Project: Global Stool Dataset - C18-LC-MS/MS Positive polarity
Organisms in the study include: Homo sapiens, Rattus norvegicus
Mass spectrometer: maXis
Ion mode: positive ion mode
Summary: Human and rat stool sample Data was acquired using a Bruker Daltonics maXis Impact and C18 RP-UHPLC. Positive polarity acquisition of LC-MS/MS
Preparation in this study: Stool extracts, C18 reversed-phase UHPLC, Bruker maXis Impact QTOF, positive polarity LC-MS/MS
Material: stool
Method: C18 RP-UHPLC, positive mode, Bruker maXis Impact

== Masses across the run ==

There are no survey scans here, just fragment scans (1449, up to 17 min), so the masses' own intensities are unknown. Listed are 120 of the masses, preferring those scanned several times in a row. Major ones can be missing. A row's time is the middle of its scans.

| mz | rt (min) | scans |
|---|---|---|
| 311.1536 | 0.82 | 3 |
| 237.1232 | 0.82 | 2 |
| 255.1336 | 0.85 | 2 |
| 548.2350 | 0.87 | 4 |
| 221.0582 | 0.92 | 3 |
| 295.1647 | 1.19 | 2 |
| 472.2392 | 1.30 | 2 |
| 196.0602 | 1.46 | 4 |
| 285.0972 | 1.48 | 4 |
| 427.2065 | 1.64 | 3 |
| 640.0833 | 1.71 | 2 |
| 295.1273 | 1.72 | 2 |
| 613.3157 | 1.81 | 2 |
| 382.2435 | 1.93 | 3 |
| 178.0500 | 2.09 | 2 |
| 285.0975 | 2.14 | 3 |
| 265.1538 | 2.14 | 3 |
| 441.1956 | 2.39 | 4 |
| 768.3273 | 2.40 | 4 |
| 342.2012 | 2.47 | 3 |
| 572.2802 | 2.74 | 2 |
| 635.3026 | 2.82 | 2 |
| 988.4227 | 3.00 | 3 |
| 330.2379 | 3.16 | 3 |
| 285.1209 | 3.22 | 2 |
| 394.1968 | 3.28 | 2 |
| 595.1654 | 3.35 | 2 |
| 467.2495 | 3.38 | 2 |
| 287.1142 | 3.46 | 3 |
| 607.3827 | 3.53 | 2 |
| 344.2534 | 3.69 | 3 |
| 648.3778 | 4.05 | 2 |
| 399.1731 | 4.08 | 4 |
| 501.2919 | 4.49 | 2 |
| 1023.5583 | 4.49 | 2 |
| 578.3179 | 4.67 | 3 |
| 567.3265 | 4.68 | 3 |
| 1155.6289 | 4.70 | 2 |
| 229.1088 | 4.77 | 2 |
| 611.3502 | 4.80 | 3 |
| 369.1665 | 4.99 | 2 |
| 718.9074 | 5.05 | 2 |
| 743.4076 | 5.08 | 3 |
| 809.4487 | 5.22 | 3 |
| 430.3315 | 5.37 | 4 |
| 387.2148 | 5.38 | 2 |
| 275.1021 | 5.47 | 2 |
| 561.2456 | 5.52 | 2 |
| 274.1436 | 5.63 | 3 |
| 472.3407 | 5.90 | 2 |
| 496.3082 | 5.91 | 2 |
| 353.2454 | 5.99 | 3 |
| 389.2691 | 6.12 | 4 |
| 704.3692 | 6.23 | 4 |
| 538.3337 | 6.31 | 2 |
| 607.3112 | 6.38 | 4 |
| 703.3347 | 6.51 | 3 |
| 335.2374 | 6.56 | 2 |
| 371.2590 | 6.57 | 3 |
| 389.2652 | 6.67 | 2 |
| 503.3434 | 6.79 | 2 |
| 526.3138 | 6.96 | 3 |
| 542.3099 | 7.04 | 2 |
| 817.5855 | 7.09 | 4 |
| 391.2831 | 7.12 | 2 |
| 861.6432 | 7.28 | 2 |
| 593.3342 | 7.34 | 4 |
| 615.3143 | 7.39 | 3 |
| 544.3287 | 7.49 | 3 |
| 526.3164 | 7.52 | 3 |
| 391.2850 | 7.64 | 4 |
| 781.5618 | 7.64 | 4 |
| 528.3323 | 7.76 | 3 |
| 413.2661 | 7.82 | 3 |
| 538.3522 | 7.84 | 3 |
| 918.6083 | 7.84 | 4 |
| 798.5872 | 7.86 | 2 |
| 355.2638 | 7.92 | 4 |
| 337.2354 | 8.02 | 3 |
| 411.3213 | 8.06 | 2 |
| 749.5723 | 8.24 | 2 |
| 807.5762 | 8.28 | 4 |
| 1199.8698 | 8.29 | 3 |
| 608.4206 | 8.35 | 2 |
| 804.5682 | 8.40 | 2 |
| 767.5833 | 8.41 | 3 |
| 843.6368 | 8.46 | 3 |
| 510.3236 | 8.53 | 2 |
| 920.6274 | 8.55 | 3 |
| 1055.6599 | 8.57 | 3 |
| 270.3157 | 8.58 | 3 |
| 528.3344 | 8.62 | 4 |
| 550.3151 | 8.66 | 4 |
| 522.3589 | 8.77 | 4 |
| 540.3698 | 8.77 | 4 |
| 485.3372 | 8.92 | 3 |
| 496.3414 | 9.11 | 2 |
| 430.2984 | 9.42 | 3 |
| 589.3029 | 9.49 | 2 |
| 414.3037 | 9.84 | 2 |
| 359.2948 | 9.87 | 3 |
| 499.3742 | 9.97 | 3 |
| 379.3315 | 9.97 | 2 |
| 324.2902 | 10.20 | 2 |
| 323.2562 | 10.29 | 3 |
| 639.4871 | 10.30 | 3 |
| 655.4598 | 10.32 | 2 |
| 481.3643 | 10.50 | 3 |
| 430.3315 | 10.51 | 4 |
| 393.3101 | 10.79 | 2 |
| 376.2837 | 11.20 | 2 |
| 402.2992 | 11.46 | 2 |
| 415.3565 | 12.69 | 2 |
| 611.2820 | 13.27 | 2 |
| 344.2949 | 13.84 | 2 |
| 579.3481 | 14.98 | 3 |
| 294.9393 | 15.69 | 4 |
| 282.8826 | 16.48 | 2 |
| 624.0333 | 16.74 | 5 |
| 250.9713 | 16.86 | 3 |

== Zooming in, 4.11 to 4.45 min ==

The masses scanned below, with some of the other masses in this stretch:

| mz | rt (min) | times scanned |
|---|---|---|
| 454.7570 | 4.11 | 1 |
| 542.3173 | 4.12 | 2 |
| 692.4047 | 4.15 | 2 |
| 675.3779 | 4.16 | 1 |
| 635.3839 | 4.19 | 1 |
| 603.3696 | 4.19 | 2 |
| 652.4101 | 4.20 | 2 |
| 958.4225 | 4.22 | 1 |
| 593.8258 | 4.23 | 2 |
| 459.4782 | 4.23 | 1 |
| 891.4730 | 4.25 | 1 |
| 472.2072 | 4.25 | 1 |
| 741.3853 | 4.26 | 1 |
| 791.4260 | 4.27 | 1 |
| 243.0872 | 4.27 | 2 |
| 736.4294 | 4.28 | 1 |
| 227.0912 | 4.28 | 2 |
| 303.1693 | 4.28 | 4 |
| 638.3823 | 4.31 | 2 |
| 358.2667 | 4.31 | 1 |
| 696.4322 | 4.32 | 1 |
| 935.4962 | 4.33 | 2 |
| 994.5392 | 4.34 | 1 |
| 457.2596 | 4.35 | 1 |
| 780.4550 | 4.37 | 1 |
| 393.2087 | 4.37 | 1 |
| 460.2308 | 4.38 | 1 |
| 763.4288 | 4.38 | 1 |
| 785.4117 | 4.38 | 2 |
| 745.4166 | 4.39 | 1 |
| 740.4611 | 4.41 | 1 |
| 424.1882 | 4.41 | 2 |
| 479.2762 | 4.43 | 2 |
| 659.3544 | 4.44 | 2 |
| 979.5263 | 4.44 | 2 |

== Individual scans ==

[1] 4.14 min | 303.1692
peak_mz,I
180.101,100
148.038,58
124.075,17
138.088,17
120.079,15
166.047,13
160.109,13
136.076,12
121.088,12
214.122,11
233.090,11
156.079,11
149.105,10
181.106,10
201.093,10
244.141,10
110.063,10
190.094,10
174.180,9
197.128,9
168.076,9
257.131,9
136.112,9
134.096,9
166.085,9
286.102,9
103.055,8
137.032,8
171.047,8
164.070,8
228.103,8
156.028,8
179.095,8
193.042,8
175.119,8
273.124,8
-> Likely formula C17H22N2O3 ([M+H]+, ion C17H23N2O3+). This scan alone may not settle the call. (p = 0.74).
Fragment ions: m/z 103.055 C8H7+; m/z 120.079 C8H10N+; m/z 124.075 C7H10NO+; m/z 134.096 C9H12N+; m/z 136.076 C8H10NO+; m/z 136.112 C9H14N+; m/z 148.038 C8H6NO2+; m/z 149.105 C9H13N2+; m/z 156.079 C11H10N+; m/z 164.070 C9H10NO2+; m/z 166.085 C9H12NO2+; m/z 180.101 C10H14NO2+; m/z 197.128 C10H17N2O2+; m/z 214.122 C14H16NO+ (C3H7NO2 lost); m/z 228.103 C14H14NO2+ (C3H9NO lost); m/z 233.090 C12H13N2O3+ (C5H10 lost); m/z 273.124 C15H17N2O3+ (C2H6 lost)

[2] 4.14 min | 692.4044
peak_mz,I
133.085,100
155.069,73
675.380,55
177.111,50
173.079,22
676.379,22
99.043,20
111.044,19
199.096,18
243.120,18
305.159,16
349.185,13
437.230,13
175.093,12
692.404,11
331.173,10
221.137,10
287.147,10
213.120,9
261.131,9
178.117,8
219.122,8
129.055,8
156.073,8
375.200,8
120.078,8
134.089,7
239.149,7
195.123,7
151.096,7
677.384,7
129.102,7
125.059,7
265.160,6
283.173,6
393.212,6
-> Ion formula probably C30H62NO16+. (p = 0.52).
Fragment ions: m/z 99.043 C5H7O2+; m/z 111.044 C6H7O2+; m/z 125.059 C7H9O2+; m/z 129.055 C6H9O3+; m/z 133.085 C6H13O3+; m/z 151.096 C6H15O4+; m/z 155.069 C8H11O3+; m/z 173.079 C8H13O4+; m/z 177.111 C8H17O4+; m/z 195.123 C8H19O5+; m/z 199.096 C10H15O4+; m/z 219.122 C10H19O5+; m/z 221.137 C10H21O5+; m/z 239.149 C10H23O6+; m/z 243.120 C12H19O5+; m/z 261.131 C12H21O6+; m/z 265.160 C19H21O+; m/z 283.173 C12H27O7+; m/z 287.147 C14H23O6+; m/z 305.159 C14H25O7+; m/z 331.173 C16H27O7+; m/z 349.185 C16H29O8+; m/z 375.200 C18H31O8+; m/z 675.380 C30H59O16+ (NH3 lost); m/z 676.379 C29H58NO16+ (CH4 lost); m/z 692.404 precursor

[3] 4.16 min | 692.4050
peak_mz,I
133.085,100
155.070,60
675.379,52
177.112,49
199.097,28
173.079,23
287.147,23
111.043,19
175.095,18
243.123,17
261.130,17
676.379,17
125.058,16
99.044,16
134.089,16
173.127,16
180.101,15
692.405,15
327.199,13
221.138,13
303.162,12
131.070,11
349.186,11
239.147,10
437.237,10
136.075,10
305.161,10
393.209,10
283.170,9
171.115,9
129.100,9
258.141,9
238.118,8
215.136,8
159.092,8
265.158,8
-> Ion formula probably C30H62NO16+. (p = 0.52).
Fragment ions: m/z 99.044 C5H7O2+; m/z 111.043 C6H7O2+; m/z 125.058 C7H9O2+; m/z 131.070 C6H11O3+; m/z 133.085 C6H13O3+; m/z 155.070 C8H11O3+; m/z 171.115 C13H15+; m/z 173.079 C8H13O4+; m/z 175.095 C8H15O4+; m/z 177.112 C8H17O4+; m/z 180.101 C10H14NO2+; m/z 199.097 C10H15O4+; m/z 221.138 C10H21O5+; m/z 239.147 C10H23O6+; m/z 243.123 C12H19O5+; m/z 261.130 C12H21O6+; m/z 265.158 C19H21O+; m/z 283.170 C19H23O2+; m/z 287.147 C14H23O6+; m/z 327.199 C14H31O8+; m/z 349.186 C16H29O8+; m/z 675.379 C30H59O16+ (NH3 lost); m/z 692.405 precursor

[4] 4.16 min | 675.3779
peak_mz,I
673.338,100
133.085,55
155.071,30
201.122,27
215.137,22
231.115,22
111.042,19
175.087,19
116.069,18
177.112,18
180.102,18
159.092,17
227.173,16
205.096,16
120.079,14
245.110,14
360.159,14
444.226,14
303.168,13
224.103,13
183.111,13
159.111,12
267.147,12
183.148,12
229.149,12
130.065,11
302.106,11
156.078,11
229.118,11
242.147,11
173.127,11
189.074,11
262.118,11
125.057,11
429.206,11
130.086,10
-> Low-mass fragments fit 130.065 C9H8N+, 116.069 C5H10NO2+.

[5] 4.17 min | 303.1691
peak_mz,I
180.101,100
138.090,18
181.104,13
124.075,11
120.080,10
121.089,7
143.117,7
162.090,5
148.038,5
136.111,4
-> Ion formula probably C17H23N2O3+. This scan alone may not settle the call. (p = 0.73).
Fragment ions: m/z 120.080 C8H10N+; m/z 124.075 C7H10NO+; m/z 136.111 C9H14N+; m/z 138.090 C8H12NO+; m/z 143.117 C7H15N2O+; m/z 148.038 C8H6NO2+; m/z 162.090 C10H12NO+; m/z 180.101 C10H14NO2+

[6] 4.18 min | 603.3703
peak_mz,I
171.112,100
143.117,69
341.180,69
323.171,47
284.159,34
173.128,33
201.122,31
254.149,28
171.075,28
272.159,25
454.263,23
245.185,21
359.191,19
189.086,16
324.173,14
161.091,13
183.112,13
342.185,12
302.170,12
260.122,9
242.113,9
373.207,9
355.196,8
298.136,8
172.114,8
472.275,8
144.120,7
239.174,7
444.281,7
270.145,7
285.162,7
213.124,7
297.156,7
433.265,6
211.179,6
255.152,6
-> Likely formula C27H50N6O9 ([M+H]+, ion C27H51N6O9+). (p = 0.97).
Fragment ions: m/z 143.117 C7H15N2O+; m/z 161.091 C6H13N2O3+; m/z 171.075 C7H11N2O3+; m/z 171.112 C8H15N2O2+; m/z 173.128 C8H17N2O2+; m/z 183.112 C9H15N2O2+; m/z 201.122 C9H17N2O3+; m/z 211.179 C12H23N2O+; m/z 213.124 C10H17N2O3+; m/z 239.174 C13H23N2O2+; m/z 242.113 C10H16N3O4+; m/z 245.185 C12H25N2O3+; m/z 254.149 C12H20N3O3+; m/z 260.122 C10H18N3O5+; m/z 270.145 C12H20N3O4+; m/z 272.159 C12H22N3O4+; m/z 284.159 C13H22N3O4+; m/z 302.170 C13H24N3O5+; m/z 359.191 C15H27N4O6+; m/z 373.207 C16H29N4O6+; m/z 454.263 C21H36N5O6+

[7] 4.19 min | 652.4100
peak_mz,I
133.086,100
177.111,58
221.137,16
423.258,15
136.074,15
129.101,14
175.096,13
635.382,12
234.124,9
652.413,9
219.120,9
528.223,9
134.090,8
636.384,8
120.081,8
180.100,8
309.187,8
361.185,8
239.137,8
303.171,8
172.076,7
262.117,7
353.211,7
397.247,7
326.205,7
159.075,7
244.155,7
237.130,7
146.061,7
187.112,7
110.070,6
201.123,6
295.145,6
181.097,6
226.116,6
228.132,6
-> [M+NH4]+ of C28H58O15, probably HO-PEG14-OH, OCCOCCOCCOCCOCCOCCOCCOCCOCCOCCOCCOCCOCCOCCO. (p = 0.85).
Fragment ions: m/z 133.086 C6H13O3+; m/z 172.076 C11H10NO+; m/z 175.096 C8H15O4+; m/z 177.111 C8H17O4+; m/z 180.100 C10H14NO2+; m/z 187.112 C13H15O+; m/z 221.137 C10H21O5+; m/z 244.155 C12H22NO4+; m/z 295.145 C23H19+; m/z 303.171 C22H23O+; m/z 309.187 C14H29O7+; m/z 353.211 C23H29O3+; m/z 635.382 C28H59O15+ (NH3 lost); m/z 636.384 C27H58NO15+ (CH4 lost); m/z 652.413 precursor
Chance of each structure for C28H58O15 [M+NH4]+: HO-PEG14-OH, OCCOCCOCCOCCOCCOCCOCCOCCOCCOCCOCCOCCOCCOCCO (0.85); none of these (0.15)

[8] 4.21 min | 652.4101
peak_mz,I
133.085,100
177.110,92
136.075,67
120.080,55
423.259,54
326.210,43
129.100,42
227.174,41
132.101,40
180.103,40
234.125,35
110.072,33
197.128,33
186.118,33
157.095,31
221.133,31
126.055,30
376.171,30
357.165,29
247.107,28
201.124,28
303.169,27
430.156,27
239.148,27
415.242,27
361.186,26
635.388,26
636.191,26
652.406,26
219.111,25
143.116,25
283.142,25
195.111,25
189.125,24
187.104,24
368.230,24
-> Ion formula probably C28H62NO15+. This scan alone may not settle the call. (p = 0.85).
Fragment ions: m/z 133.085 C6H13O3+; m/z 177.110 C8H17O4+; m/z 180.103 C10H14NO2+; m/z 189.125 C13H17O+; m/z 221.133 C17H17+; m/z 234.125 C17H16N+; m/z 239.148 C10H23O6+; m/z 326.210 C21H28NO2+; m/z 635.388 C28H59O15+ (NH3 lost); m/z 652.406 precursor

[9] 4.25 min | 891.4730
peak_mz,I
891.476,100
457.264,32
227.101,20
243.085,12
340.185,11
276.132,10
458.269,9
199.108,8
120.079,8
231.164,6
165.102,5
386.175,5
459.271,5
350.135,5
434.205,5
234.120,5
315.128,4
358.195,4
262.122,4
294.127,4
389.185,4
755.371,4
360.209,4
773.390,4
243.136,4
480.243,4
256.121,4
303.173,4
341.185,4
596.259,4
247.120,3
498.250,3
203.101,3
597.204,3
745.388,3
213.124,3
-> Ion formula probably C41H64N9O13+. What was isolated is the M+1 isotope of that ion. (p = 0.61)

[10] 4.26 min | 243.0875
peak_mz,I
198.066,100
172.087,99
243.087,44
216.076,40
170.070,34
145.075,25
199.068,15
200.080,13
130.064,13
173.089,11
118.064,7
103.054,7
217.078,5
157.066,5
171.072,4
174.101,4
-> Neutral formula C12H10N4O2 ([M+H]+); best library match lumichrome, SMILES Cc1cc2nc3[nH]c(=O)[nH]c(=O)c3nc2cc1C.
Fragment ions: m/z 103.054 C8H7+; m/z 118.064 C8H8N+; m/z 130.064 C9H8N+; m/z 145.075 C9H9N2+ (C3H2N2O2 lost); m/z 170.070 C10H8N3+ (C2H3NO2 lost); m/z 172.087 C10H10N3+ (C2HNO2 lost); m/z 198.066 C11H8N3O+ (CH3NO lost); m/z 200.080 C11H10N3O+ (HNCO lost); m/z 216.076 C11H10N3O2+ (HCN lost); m/z 243.087 precursor

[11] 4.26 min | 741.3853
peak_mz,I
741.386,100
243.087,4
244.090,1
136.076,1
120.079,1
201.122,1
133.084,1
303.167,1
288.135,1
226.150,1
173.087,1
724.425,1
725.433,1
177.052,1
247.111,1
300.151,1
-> Ion formula probably C36H53N8O9+. This scan alone may not settle the call. (p = 0.58).
Fragment ions: m/z 120.079 C8H10N+; m/z 136.076 C8H10NO+; m/z 177.052 C6H5N6O+; m/z 226.150 C6H20N5O4+; m/z 741.386 precursor
Chance of each structure for C36H52N8O9 [M+H]+: CCC(C)C(NC(=O)C1CCCN1C(=O)CNC(=O)C1CCCN1C(=O)C(N)Cc1ccccc1)C(=O)N1CCCC1C(=O)NC(CC(N)=O)C(=O)O (0.36); none of these (0.64)

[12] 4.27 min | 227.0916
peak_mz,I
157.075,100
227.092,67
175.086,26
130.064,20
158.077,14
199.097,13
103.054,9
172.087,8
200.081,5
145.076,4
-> Likely formula C12H10N4O ([M+H]+, ion C12H11N4O+). (p = 0.79).
Fragment ions: m/z 103.054 C8H7+; m/z 130.064 C9H8N+ (C3H3N3O lost); m/z 145.076 C9H9N2+ (C3H2N2O lost); m/z 157.075 C10H9N2+ (C2H2N2O lost); m/z 172.087 C10H10N3+ (C2HNO lost); m/z 199.097 C11H11N4+ (CO lost); m/z 200.081 C11H10N3O+ (HCN lost); m/z 227.092 precursor
Chance of each structure for C12H10N4O [M+H]+: Cc1cc2nc3nc[nH]c(=O)c3nc2cc1C (in silico) (0.17); none of these (0.83)

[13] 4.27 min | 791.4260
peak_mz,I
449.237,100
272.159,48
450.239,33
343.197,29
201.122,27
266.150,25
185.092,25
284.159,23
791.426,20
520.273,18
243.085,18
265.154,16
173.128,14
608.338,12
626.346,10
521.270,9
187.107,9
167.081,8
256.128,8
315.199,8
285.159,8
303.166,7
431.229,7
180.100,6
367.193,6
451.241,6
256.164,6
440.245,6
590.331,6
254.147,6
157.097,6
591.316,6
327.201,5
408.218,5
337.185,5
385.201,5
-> Tentatively CC(NC(=O)C(NC(=O)C(N)C(C)O)C(C)C)C(=O)NC(C)C(=O)N1CCCC1C(=O)NC(CO)C(=O)NC(C(=O)NC(Cc1ccccc1)C(=O)O)C(C)C or a related isomer (C37H58N8O11, [M+H]+). (p = 0.52).
Fragment ions: m/z 157.097 C7H13N2O2+; m/z 167.081 C8H11N2O2+; m/z 173.128 C8H17N2O2+; m/z 185.092 C8H13N2O3+; m/z 187.107 C8H15N2O3+; m/z 201.122 C9H17N2O3+; m/z 256.164 C12H22N3O3+; m/z 265.154 C14H21N2O3+; m/z 266.150 C13H20N3O3+; m/z 791.426 precursor
Chance of each structure for C37H58N8O11 [M+H]+: CC(NC(=O)C(NC(=O)C(N)C(C)O)C(C)C)C(=O)NC(C)C(=O)N1CCCC1C(=O)NC(CO)C(=O)NC(C(=O)NC(Cc1ccccc1)C(=O)O)C(C)C (0.39); none of these (0.61)

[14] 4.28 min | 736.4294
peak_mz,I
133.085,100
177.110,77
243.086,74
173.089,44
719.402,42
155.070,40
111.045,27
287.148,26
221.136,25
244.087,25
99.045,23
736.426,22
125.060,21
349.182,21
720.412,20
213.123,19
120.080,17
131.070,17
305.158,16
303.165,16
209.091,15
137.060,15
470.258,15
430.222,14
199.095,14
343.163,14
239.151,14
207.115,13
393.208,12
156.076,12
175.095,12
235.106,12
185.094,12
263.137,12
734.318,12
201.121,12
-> Likely formula C32H62O17 ([M+NH4]+, ion C32H66NO17+). This scan alone may not settle the call. (p = 0.85).
Fragment ions: m/z 99.045 C5H7O2+; m/z 111.045 C6H7O2+; m/z 125.060 C7H9O2+; m/z 131.070 C6H11O3+; m/z 133.085 C6H13O3+; m/z 137.060 C8H9O2+; m/z 155.070 C8H11O3+; m/z 177.110 C8H17O4+; m/z 185.094 C13H13O+; m/z 199.095 C10H15O4+; m/z 207.115 C16H15+; m/z 221.136 C10H21O5+; m/z 243.086 C11H15O6+; m/z 287.148 C14H23O6+; m/z 305.158 C14H25O7+; m/z 349.182 C16H29O8+; m/z 470.258 C20H40NO11+; m/z 719.402 C32H63O17+ (NH3 lost); m/z 736.426 precursor

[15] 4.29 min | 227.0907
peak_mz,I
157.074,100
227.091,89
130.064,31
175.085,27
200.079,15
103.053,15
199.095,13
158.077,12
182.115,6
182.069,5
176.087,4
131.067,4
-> Likely formula C12H10N4O ([M+H]+, ion C12H11N4O+). (p = 0.78).
Fragment ions: m/z 103.053 C8H7+; m/z 130.064 C9H8N+ (C3H3N3O lost); m/z 157.074 C10H9N2+ (C2H2N2O lost); m/z 182.069 C11H8N3+ (CH3NO lost); m/z 199.095 C11H11N4+ (CO lost); m/z 227.091 precursor
Chance of each structure for C12H10N4O [M+H]+: Cc1cc2nc3nc[nH]c(=O)c3nc2cc1C (in silico) (0.17); none of these (0.83)

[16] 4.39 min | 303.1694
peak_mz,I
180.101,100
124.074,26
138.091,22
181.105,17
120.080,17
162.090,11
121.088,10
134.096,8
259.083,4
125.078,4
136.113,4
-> Likely formula C17H22N2O3 ([M+H]+, ion C17H23N2O3+). This scan alone may not settle the call. (p = 0.70).
Fragment ions: m/z 120.080 C8H10N+; m/z 124.074 C7H10NO+; m/z 134.096 C9H12N+; m/z 136.113 C9H14N+; m/z 138.091 C8H12NO+; m/z 162.090 C10H12NO+; m/z 180.101 C10H14NO2+

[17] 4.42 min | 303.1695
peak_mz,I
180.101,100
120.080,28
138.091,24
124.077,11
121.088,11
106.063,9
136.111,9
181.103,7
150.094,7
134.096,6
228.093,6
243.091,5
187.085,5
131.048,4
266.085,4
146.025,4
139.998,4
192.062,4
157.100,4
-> Ion formula probably C17H23N2O3+. (p = 0.66).
Fragment ions: m/z 106.063 C7H8N+; m/z 120.080 C8H10N+; m/z 131.048 C9H7O+; m/z 134.096 C9H12N+; m/z 136.111 C9H14N+; m/z 138.091 C8H12NO+; m/z 157.100 C12H13+; m/z 180.101 C10H14NO2+; m/z 187.085 C11H11N2O+

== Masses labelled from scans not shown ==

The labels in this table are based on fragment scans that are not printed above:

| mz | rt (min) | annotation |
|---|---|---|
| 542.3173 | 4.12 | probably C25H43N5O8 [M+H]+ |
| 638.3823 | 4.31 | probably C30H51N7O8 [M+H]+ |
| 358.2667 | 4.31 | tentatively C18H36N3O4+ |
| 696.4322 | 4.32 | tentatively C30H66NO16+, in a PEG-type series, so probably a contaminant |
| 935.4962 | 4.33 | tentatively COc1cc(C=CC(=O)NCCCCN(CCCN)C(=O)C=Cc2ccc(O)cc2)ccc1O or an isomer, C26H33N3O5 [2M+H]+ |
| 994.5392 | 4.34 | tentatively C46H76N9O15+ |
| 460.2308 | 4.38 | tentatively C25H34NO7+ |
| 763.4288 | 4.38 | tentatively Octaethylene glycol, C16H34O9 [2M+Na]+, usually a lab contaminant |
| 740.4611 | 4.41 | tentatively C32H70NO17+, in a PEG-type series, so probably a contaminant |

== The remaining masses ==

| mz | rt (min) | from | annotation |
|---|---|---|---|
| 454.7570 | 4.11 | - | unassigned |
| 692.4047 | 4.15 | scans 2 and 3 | tentatively C30H62NO16+, in a PEG-type series, so probably a contaminant |
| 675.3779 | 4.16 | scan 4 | unassigned |
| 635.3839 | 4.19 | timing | probably [M+H]+ of the molecule that gives 652.4101 (likely HO-PEG14-OH), usually a lab contaminant |
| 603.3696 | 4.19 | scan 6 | probably C27H50N6O9 [M+H]+ |
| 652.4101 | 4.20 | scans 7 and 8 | likely HO-PEG14-OH, C28H58O15 [M+NH4]+, usually a lab contaminant |
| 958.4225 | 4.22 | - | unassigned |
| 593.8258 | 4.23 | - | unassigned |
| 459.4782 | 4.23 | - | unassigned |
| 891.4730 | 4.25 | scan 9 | perhaps an isotope peak of C41H64N9O13+, in a PEG-type series, so probably a contaminant |
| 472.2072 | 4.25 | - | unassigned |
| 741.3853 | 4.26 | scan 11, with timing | tentatively C36H53N8O9+, though it may just be [M+Na]+ of the molecule that gives 736.4294 (C32H62O17) |
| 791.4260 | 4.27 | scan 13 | tentatively CC(NC(=O)C(NC(=O)C(N)C(C)O)C(C)C)C(=O)NC(C)C(=O)N1CCCC1C(=O)NC(CO)C(=O)NC(C(=O)NC(Cc1ccccc1)C(=O)O)C(C)C or an isomer, C37H58N8O11 [M+H]+ |
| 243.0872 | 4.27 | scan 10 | putatively lumichrome, C12H10N4O2 [M+H]+ |
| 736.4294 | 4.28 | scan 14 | probably C32H62O17 [M+NH4]+, in a PEG-type series, so probably a contaminant |
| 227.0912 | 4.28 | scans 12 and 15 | probably C12H10N4O [M+H]+ |
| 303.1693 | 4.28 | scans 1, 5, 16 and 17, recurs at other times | probably C17H22N2O3 [M+H]+ (perhaps background, or a peak's tail) |
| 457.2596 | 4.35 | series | likely a PEG-type polymer or detergent, in a series with steps of C2H4O |
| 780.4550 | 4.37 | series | likely a PEG-type polymer or detergent, in a series with steps of C2H4O |
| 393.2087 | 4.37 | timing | probably [M+Na]+ of the molecule that gives 763.4288 (tentatively Octaethylene glycol), usually a lab contaminant |
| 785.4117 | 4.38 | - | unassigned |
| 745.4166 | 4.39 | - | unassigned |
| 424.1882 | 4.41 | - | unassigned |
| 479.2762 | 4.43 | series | likely a PEG-type polymer or detergent, in a series with steps of C2H4O |
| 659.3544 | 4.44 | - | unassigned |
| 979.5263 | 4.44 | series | likely a PEG-type polymer or detergent, in a series with steps of C2H4O |

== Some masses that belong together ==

- At 4.20 min, 2 masses probably come from one molecule, likely HO-PEG14-OH (C28H58O15), usually a lab contaminant: 652.4101 [M+NH4]+ and 635.3839 [M+H]+.
- At 4.38 min, 2 masses probably come from one molecule, tentatively Octaethylene glycol (C16H34O9), usually a lab contaminant: 763.4288 [2M+Na]+ and 393.2087 [M+Na]+.